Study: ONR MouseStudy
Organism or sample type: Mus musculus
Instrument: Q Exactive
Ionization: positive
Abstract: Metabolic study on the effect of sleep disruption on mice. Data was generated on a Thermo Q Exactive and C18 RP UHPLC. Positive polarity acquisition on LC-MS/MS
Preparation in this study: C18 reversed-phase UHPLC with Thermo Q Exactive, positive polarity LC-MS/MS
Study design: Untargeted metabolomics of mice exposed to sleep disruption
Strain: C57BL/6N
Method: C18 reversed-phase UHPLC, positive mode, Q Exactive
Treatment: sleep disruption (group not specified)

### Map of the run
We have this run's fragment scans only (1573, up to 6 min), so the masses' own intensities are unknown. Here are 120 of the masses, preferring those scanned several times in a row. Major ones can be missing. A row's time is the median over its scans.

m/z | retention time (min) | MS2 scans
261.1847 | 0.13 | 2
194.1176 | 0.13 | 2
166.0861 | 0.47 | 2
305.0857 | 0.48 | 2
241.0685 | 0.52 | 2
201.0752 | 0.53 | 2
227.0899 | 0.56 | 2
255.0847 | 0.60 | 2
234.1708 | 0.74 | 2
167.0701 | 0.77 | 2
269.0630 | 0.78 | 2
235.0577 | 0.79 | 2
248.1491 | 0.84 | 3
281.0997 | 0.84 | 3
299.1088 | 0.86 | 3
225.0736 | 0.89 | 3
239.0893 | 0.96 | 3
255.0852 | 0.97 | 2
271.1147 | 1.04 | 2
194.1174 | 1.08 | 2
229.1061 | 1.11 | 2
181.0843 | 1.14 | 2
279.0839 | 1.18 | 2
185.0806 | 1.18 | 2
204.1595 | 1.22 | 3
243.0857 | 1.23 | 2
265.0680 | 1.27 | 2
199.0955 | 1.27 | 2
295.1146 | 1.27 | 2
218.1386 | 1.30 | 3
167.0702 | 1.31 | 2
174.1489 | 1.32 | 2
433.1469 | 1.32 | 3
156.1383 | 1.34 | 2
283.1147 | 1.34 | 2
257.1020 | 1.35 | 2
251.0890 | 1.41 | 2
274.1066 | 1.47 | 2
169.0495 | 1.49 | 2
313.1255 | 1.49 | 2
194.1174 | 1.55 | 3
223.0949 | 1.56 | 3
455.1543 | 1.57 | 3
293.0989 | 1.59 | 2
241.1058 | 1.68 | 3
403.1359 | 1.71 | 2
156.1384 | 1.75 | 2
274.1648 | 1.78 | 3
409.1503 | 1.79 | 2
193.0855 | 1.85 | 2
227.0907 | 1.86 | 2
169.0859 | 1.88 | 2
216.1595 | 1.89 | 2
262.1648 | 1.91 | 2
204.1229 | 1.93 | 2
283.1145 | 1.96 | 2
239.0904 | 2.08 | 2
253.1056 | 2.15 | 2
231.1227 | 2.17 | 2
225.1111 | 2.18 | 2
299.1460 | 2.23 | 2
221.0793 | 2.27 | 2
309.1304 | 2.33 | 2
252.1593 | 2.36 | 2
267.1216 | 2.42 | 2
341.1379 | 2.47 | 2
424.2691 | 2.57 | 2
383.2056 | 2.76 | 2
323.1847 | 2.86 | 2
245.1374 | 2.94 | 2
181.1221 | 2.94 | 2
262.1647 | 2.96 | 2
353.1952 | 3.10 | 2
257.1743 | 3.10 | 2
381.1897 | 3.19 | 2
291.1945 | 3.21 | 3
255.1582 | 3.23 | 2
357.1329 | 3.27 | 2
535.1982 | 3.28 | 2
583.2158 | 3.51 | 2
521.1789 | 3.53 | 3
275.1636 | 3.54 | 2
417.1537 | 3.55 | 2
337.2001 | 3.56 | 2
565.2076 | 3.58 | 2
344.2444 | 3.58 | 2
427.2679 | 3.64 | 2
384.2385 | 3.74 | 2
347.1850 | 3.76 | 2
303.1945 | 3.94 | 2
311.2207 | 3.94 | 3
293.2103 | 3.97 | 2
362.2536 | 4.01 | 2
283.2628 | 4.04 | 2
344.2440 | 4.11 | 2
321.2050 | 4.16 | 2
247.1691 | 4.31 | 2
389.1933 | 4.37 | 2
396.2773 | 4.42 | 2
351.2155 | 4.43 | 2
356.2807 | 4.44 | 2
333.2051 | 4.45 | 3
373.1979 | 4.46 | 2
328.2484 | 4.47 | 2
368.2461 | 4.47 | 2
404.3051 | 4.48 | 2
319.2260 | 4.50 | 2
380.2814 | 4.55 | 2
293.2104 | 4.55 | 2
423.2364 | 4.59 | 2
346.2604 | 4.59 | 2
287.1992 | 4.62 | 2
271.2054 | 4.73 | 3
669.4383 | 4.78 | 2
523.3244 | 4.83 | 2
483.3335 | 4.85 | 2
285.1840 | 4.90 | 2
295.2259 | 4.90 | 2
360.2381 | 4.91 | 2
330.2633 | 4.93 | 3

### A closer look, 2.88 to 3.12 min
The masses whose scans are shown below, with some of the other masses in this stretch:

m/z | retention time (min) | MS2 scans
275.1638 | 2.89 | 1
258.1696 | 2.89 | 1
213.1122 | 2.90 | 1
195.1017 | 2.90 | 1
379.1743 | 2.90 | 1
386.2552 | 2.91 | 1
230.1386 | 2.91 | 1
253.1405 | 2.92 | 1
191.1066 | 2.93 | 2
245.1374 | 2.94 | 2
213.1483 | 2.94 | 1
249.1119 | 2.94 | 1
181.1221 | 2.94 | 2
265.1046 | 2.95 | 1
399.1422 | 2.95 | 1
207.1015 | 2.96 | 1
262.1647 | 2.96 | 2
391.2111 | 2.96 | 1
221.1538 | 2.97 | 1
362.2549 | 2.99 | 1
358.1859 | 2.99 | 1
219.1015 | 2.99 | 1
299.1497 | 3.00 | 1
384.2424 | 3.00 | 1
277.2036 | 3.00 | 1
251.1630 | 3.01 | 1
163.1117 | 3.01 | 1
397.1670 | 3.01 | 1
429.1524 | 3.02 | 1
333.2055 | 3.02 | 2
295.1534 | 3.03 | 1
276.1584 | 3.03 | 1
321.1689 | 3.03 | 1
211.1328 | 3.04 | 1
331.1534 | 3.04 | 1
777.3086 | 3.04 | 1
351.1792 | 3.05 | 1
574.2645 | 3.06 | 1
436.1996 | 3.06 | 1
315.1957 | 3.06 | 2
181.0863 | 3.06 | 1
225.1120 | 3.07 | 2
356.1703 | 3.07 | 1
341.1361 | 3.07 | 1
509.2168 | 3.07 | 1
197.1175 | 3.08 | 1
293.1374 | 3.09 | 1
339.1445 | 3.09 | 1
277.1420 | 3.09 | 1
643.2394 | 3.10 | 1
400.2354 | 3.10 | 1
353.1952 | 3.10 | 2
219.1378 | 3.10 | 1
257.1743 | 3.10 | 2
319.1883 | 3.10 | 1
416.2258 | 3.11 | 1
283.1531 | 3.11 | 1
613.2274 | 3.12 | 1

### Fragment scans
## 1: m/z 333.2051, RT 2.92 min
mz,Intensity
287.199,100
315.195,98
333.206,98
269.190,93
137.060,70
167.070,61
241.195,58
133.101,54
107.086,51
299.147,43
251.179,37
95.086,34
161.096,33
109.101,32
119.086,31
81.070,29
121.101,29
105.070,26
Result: Peaks explained: 315.195 C20H27O3+, 287.199 C19H27O2+, 269.190 C19H25O+, 241.195 C18H25+, 167.070 C9H11O3+, 137.060 C8H9O2+. The ion is C20H29O4+. Estimated probability 1.00.

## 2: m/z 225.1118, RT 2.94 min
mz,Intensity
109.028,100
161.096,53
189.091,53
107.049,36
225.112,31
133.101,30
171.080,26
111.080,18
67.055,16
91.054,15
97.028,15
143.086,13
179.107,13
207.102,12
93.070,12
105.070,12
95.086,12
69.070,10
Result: The ion is C12H17O4+. Estimated probability 1.00.

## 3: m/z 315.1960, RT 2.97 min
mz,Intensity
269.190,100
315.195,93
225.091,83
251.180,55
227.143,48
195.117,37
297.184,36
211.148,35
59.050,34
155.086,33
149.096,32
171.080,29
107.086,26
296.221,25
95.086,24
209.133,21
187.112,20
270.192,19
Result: Assigned ions: 269.190 C19H25O+, 251.180 C19H23+. The ion is C20H27O3+. Estimated probability 1.00. Likely class: Prenol lipids.
Structure candidates, most likely first: CC(C)(O)c1ccc2c(c1)C(O)CC1C(C)(C(=O)O)CCCC21C as [M+H-H2O]+: 0.15; CC(C)c1ccc2c(c1)C(=O)CC1C(C)(C(=O)O)CCCC21C as [M+H]+: 0.10; none of these: 0.75

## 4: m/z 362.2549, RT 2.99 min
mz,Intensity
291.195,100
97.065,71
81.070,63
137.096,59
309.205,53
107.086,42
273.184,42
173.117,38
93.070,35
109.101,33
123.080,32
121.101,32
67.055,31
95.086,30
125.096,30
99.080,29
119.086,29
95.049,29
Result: Assigned ions: 309.205 C18H29O4+, 291.195 C18H27O3+, 137.096 C9H13O+, 107.086 C8H11+, 97.065 C6H9O+, 81.070 C6H9+. Ion C18H36NO6+, likely [M+NH4]+ of C18H32O6; structure open. Estimated probability 0.95.
Structure candidates for C18H32O6 [M+NH4]+, most likely first: delta10-13-PhytoF, CCC1OC(C(O)C=CC(O)CCCCCCCC(=O)O)CC1O: 0.06; delta14-10-PhytoF, CCC(O)C=CC1OC(C(O)CCCCCCCC(=O)O)CC1O: 0.06; delta14-9-PhytoF, CCC(O)C=CC(O)C1CC(O)C(CCCCCCCC(=O)O)O1: 0.05; FA 18:2+4O, CCC(O)C1CC(O)C(C=CC(O)CCCCCCCC(=O)O)O1: 0.04; none of these: 0.79

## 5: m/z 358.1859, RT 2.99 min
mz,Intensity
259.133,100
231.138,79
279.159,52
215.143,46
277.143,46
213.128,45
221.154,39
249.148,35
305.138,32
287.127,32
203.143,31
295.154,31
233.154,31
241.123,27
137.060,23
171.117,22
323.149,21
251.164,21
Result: Ion C17H28NO7+, likely [M+NH4]+ of C17H24O7; structure open. Estimated probability 0.98.

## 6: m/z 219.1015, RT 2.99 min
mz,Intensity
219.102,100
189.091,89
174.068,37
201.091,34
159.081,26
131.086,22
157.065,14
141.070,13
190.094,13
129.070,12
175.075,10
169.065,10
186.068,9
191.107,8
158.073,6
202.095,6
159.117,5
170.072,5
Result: The ion is C13H15O3+. Estimated probability 1.00.

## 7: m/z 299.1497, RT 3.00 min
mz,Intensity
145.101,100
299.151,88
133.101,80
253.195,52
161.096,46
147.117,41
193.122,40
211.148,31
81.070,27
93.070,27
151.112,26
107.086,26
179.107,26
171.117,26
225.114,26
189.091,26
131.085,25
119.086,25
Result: Tentative composition C15H23O6+. A better scan would help confirm this. Estimated probability 0.83.

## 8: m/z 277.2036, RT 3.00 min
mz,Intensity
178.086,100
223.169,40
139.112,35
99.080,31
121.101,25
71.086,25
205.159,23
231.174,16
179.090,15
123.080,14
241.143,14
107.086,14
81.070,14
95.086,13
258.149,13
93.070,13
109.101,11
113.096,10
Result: Small ions: 71.086 C5H11+.

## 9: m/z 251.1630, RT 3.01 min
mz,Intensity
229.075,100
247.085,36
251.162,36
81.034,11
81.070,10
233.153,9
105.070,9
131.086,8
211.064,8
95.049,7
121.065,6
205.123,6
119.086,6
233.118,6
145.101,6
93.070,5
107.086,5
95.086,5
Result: Tentative composition C15H23O3+. A better scan would help confirm this. Some main peaks are unassigned, so the spectrum may be mixed.

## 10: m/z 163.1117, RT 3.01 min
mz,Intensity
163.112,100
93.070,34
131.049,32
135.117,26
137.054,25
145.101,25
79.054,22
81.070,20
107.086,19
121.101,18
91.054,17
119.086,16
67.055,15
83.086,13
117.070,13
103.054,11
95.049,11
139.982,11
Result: Peaks explained: 145.101 C11H13+, 135.117 C10H15+, 93.070 C7H9+, 79.054 C6H7+. The ion is C11H15O+. Estimated probability 1.00.

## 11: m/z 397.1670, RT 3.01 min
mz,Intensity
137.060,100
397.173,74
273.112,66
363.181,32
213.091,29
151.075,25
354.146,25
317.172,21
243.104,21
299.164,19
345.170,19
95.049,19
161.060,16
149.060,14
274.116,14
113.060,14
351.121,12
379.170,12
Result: Neutral losses: H2S to 363.181.

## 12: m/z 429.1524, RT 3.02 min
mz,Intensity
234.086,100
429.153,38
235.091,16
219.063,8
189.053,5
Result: Ion C21H26NaO8+, likely [M+Na]+ of C21H26O8; structure open. Estimated probability 0.94.

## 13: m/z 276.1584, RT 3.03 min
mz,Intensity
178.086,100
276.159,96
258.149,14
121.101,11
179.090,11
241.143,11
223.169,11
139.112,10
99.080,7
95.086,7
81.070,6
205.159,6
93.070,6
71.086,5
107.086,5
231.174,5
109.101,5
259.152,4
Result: The ion is C16H22NO3+. Estimated probability 0.98.

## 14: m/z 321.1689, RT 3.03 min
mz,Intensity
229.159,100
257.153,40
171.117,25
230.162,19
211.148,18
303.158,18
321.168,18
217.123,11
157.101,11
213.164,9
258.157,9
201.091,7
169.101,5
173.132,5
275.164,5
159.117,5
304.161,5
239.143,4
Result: Fragment formulas: 257.153 C17H21O2+, 229.159 C16H21O+, 171.117 C13H15+. Ion C18H25O5+, likely [M+H]+ of C18H24O5; structure open. Estimated probability 0.97.

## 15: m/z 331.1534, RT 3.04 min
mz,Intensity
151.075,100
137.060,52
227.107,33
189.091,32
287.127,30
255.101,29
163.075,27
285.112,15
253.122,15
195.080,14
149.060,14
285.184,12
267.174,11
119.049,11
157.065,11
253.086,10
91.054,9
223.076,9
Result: The ion is C19H23O5+. Estimated probability 1.00.

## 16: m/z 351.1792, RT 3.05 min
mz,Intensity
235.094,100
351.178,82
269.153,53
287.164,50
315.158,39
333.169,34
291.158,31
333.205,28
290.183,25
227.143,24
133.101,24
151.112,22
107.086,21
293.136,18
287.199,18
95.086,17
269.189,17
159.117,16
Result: Ion C19H27O6+, likely [M+H]+ of C19H26O6; structure open. Estimated probability 0.73.

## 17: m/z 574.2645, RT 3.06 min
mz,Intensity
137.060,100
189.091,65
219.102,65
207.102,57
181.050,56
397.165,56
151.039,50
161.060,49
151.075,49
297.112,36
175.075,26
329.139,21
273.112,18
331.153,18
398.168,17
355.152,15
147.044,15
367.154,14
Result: Fragment formulas: 397.165 C23H25O6+, 219.102 C13H15O3+, 207.102 C12H15O3+, 189.091 C12H13O2+, 181.050 C9H9O4+, 137.060 C8H9O2+. Ion C30H40NO10+, likely [M+NH4]+ of C30H36O10; structure open. Estimated probability 0.97.
Structure candidates for C30H36O10 [M+NH4]+, most likely first: COc1cc(C(O)C(CO)Oc2ccc(C3Oc4c(OC)cc(CCCO)cc4C3CO)cc2OC)ccc1O: 0.19; none of these: 0.81

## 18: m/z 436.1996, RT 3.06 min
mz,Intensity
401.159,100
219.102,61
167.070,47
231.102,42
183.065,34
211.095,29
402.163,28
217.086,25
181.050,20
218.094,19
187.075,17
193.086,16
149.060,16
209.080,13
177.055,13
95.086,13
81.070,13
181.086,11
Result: Assigned product ions: 401.159 C22H25O7+, 231.102 C14H15O3+, 219.102 C13H15O3+, 211.095 C11H15O4+, 183.065 C9H11O4+, 167.070 C9H11O3+. Ion C22H30NO8+, likely [M+NH4]+ of C22H26O8; structure open. Estimated probability 0.93.
Structure candidates for C22H26O8 [M+NH4]+, most likely first: syringaresinol, COc1cc(C2OCC3C(c4cc(OC)c(O)c(OC)c4)OCC23)cc(OC)c1O: 0.23; COc1cc2c(c(OC)c1O)C1c3c(cc(OC)c(O)c3OC)OCC(C2)C1CO: 0.08; COc1cc2c(c(OC)c1O)OCC1Cc3cc(OC)c(O)c(OC)c3C2C1CO: 0.04; COc1cc(C2c3cc(OC)c(O)c(OC)c3C(O)C3(C)OC23C)cc(OC)c1O: 0.03; none of these: 0.62

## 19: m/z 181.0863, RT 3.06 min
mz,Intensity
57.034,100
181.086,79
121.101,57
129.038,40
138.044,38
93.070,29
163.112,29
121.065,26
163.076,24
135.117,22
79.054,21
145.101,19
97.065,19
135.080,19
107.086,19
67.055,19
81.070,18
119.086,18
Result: The ion is C10H13O3+. Estimated probability 1.00.

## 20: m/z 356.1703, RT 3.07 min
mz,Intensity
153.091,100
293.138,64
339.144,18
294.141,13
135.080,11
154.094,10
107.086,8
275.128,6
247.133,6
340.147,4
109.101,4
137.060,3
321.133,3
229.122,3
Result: Ion C17H26NO7+, likely [M+NH4]+ of C17H22O7; structure open. Estimated probability 0.98.

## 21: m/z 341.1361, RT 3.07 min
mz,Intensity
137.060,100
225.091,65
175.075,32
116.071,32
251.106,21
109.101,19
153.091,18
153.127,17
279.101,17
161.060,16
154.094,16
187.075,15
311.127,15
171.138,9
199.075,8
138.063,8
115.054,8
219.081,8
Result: Tentative composition C20H21O5+. A better scan would help confirm this. Estimated probability 0.80.

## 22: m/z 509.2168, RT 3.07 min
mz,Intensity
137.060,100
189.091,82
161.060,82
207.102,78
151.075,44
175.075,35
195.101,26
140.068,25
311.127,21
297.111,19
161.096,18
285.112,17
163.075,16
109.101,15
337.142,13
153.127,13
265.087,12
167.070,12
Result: Ion C29H33O8+, likely [M+H]+ of C29H32O8; structure open. Estimated probability 0.82.

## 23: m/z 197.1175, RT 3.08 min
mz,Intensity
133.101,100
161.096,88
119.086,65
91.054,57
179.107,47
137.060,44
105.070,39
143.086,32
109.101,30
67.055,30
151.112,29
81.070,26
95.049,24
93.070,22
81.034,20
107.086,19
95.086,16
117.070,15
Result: [M+H]+ of C11H16O3, probably Loliolide, CC1(C)CC(O)CC2(C)OC(=O)C=C12. Estimated probability 0.82.
Structure candidates for C11H16O3 [M+H]+, most likely first: Loliolide, CC1(C)CC(O)CC2(C)OC(=O)C=C12: 0.82; none of these: 0.18

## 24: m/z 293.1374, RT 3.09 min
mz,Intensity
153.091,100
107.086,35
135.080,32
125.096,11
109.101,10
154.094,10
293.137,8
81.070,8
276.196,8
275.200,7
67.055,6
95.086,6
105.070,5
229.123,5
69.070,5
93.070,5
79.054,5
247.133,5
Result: Ion C16H21O5+, likely [M+H]+ of C16H20O5; structure open. Estimated probability 0.72.

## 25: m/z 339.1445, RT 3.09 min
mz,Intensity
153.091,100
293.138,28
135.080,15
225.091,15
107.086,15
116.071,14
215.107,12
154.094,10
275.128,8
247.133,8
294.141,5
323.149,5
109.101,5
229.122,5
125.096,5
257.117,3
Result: Elutes with scan 20, and the two masses fit one molecule, C17H22O7, as [M+NH4]+ there and [M+H]+ here. That would make the ion C17H23O7+.

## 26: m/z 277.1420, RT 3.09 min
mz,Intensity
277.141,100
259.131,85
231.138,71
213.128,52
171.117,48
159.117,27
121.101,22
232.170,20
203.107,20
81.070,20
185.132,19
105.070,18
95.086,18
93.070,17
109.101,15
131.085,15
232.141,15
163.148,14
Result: The ion is C16H21O4+. Estimated probability 1.00.

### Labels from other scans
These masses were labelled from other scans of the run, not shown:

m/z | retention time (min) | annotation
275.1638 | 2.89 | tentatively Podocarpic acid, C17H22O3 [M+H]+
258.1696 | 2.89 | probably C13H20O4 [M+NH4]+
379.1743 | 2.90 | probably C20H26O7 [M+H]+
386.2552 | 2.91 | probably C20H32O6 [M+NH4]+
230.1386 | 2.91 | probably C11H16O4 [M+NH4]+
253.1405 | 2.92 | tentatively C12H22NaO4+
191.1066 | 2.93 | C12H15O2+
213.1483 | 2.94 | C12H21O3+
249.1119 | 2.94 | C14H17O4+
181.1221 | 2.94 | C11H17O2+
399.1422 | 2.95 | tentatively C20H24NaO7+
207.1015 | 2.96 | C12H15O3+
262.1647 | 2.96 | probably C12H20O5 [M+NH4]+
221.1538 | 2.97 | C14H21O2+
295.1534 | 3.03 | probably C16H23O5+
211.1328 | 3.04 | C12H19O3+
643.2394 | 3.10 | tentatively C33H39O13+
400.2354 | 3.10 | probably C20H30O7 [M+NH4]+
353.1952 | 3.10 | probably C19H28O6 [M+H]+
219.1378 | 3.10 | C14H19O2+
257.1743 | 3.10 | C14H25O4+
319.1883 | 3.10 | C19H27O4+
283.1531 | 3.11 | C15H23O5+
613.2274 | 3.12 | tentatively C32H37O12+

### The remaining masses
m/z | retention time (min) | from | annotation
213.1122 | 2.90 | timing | probably [M+H]+ of the molecule that gives 230.1386 (C11H16O4)
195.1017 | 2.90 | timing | probably [M+H-H2O]+ of the molecule that gives 230.1386 (C11H16O4)
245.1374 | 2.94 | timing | probably [M+H]+ of the molecule that gives 262.1647 (C12H20O5)
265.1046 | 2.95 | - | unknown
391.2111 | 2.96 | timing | probably [M+Na]+ of the molecule that gives 386.2552 (C20H32O6)
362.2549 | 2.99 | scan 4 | probably C18H32O6 [M+NH4]+
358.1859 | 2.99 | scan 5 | probably C17H24O7 [M+NH4]+
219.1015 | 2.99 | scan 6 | C13H15O3+
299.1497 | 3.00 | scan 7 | tentatively C15H23O6+
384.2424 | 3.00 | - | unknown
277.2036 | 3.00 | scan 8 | unknown
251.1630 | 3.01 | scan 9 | tentatively C15H23O3+ (the spectrum may be mixed)
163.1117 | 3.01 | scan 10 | C11H15O+
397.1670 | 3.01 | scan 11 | unknown
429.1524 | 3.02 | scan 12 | probably C21H26O8 [M+Na]+
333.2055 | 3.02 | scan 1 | C20H29O4+
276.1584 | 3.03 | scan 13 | C16H22NO3+
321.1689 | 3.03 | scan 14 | probably C18H24O5 [M+H]+
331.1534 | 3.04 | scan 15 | C19H23O5+
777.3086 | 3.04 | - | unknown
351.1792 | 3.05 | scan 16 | probably C19H26O6 [M+H]+
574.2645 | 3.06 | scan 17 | probably C30H36O10 [M+NH4]+
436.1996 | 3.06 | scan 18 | probably C22H26O8 [M+NH4]+
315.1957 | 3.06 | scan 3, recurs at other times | C20H27O3+ (perhaps background, or a peak's tail)
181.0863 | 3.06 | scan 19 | C10H13O3+
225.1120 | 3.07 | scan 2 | C12H17O4+
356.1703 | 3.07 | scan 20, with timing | probably [M+NH4]+ of the molecule that gives 339.1445 (C17H22O7)
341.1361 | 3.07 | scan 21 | tentatively C20H21O5+
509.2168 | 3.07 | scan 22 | probably C29H32O8 [M+H]+
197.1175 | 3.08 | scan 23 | likely Loliolide, C11H16O3 [M+H]+
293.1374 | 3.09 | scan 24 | probably C16H20O5 [M+H]+
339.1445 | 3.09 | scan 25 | probably C17H22O7 [M+H]+
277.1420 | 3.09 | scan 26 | C16H21O4+
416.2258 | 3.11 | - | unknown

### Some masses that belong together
- At 2.91 min, 2 masses probably come from one molecule, C20H32O6: 386.2552 [M+NH4]+ and 391.2111 [M+Na]+.
- At 2.91 min, 3 masses probably come from one molecule, C11H16O4: 230.1386 [M+NH4]+, 213.1122 [M+H]+ and 195.1017 [M+H-H2O]+.
- At 2.96 min, 2 masses probably come from one molecule, C12H20O5: 262.1647 [M+NH4]+ and 245.1374 [M+H]+.
- At 3.09 min, 2 masses probably come from one molecule, C17H22O7: 339.1445 [M+H]+ and 356.1703 [M+NH4]+.